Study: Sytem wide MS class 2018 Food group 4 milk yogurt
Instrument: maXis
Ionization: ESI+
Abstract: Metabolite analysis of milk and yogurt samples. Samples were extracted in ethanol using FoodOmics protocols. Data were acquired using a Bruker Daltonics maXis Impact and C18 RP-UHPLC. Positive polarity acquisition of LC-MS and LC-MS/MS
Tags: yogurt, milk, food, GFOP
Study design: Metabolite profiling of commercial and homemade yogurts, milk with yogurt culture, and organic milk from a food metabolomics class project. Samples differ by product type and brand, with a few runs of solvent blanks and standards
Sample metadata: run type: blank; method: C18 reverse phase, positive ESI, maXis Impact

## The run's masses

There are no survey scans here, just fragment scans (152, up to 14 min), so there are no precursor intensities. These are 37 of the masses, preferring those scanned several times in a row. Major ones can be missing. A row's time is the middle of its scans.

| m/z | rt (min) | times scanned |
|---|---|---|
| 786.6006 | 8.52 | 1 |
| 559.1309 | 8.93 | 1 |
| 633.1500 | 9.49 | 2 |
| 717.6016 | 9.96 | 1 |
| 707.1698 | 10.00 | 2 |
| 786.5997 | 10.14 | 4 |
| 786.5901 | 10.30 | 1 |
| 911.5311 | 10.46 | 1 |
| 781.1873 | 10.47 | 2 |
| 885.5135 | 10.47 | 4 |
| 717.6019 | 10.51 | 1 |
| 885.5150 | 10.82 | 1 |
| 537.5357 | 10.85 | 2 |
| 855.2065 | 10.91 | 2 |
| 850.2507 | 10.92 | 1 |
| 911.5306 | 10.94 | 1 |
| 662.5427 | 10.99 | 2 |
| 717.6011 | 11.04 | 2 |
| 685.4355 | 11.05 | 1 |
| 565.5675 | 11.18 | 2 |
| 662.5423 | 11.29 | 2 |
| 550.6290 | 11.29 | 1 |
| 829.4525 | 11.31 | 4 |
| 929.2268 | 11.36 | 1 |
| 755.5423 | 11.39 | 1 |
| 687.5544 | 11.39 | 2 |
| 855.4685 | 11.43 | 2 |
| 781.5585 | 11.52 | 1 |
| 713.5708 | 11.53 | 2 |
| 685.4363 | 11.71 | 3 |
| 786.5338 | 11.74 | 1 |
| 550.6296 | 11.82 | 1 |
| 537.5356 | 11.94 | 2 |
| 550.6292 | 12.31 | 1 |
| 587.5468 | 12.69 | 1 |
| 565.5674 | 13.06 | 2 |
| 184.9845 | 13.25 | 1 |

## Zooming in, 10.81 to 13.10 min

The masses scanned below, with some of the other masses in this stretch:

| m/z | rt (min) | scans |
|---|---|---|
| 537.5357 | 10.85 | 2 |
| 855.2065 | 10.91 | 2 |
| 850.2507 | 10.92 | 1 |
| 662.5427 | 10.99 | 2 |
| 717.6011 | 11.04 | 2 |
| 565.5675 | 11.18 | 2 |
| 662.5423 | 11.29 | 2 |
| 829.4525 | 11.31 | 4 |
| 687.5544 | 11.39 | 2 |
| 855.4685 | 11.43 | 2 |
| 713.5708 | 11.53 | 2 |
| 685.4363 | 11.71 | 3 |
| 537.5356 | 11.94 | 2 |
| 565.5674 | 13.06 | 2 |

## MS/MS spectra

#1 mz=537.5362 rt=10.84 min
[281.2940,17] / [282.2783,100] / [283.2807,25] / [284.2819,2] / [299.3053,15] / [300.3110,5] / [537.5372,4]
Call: [M+H]+ of C34H68N2O2; a weak lead is N-[2-(hexadecanoylamino)ethyl]hexadecanamide, CCCCCCCCCCCCCCCC(=O)NCCNC(=O)CCCCCCCCCCCCCCC or something close to it. Likely class: Fatty Acyls.
Annotated peaks: m/z 281.2940 C18H37N2+; m/z 282.2783 C18H36NO+; m/z 299.3053 C18H39N2O+; m/z 537.5372 C34H69N2O2+ precursor

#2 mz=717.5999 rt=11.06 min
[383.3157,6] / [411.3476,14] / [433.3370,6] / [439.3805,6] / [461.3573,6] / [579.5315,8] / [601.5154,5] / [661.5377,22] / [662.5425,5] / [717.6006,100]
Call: Ion C43H82NaO6+, likely [M+Na]+ of C43H82O6; structure open. Likely class: Glycerolipids.
Annotated peaks: m/z 383.3157 C23H43O4+; m/z 411.3476 C25H47O4+; m/z 461.3573 C27H50NaO4+; m/z 601.5154 C37H70NaO4+; m/z 661.5377 C39H74NaO6+ (loss of C4H8); m/z 717.6006 C43H82NaO6+ precursor

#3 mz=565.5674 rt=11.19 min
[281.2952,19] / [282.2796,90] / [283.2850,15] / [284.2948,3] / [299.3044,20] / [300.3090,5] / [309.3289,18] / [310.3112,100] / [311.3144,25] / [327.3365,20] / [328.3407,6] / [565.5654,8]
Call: Composition C36H73N2O2+; not identified further.

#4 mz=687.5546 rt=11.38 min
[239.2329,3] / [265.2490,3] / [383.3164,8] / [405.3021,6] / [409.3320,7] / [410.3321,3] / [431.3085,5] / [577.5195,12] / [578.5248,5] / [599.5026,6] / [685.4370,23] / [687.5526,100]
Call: Composition C41H76NaO6+; not identified further. Likely class: Glycerolipids.
Annotated peaks: m/z 265.2490 C16H34NaO+; m/z 383.3164 C23H43O4+; m/z 409.3320 C25H45O4+; m/z 577.5195 C37H69O4+; m/z 599.5026 C39H67O4+; m/z 687.5526 C41H76NaO6+ precursor

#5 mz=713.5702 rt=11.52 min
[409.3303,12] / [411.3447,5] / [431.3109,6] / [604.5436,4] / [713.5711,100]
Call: Ion C43H78NaO6+, likely [M+Na]+ of C43H78O6; structure open. Likely class: Glycerolipids. This scan alone may not settle the call.
Annotated peaks: m/z 409.3303 C25H45O4+; m/z 431.3109 C25H44NaO4+; m/z 604.5436 C39H72O4+•; m/z 713.5711 C43H78NaO6+ precursor

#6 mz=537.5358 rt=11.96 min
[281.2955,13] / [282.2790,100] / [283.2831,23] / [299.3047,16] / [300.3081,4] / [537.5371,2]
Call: [M+H]+ of C34H68N2O2; a weak lead is N-[2-(hexadecanoylamino)ethyl]hexadecanamide, CCCCCCCCCCCCCCCC(=O)NCCNC(=O)CCCCCCCCCCCCCCC or something close to it. Likely class: Fatty Acyls.
Annotated peaks: m/z 281.2955 C18H37N2+; m/z 282.2790 C18H36NO+; m/z 299.3047 C18H39N2O+; m/z 537.5371 C34H69N2O2+ precursor

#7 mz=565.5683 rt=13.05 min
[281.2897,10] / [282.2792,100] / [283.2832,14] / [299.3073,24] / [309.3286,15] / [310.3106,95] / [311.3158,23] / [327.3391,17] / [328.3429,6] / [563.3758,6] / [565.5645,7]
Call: Ion formula probably C36H73N2O2+. The call may need more than this one scan.
Annotated peaks: m/z 282.2792 C18H36NO+; m/z 310.3106 C20H40NO+; m/z 565.5645 C36H73N2O2+ precursor
Chance of each structure for C36H72N2O2 [M+H]+: 11% N-[2-(hexadecanoylamino)ethyl]octadecanamide, CCCCCCCCCCCCCCCCCC(=O)NCCNC(=O)CCCCCCCCCCCCCCC; 5% CCCCCCCCCCCCCCCC(=O)NCCN(CC)C(=O)CCCCCCCCCCCCCCC (in silico); 84% none of these

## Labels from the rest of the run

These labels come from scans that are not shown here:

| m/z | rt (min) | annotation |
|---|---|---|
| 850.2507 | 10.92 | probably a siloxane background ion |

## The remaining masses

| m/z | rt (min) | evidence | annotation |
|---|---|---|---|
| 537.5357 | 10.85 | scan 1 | tentatively N-[2-(hexadecanoylamino)ethyl]hexadecanamide or an isomer, C34H68N2O2 [M+H]+, usually a lab contaminant |
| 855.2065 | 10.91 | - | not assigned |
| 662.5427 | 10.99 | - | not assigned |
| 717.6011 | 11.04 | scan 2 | probably C43H82O6 [M+Na]+ |
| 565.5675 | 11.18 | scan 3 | probably C36H73N2O2+ |
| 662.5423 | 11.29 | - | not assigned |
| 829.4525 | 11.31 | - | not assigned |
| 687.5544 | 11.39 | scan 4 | C41H76NaO6+ |
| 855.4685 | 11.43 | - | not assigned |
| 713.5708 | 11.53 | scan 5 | probably C43H78O6 [M+Na]+ |
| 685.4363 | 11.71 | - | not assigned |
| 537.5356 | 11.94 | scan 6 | tentatively N-[2-(hexadecanoylamino)ethyl]hexadecanamide or an isomer, C34H68N2O2 [M+H]+, usually a lab contaminant |
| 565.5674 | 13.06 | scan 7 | tentatively C36H73N2O2+ |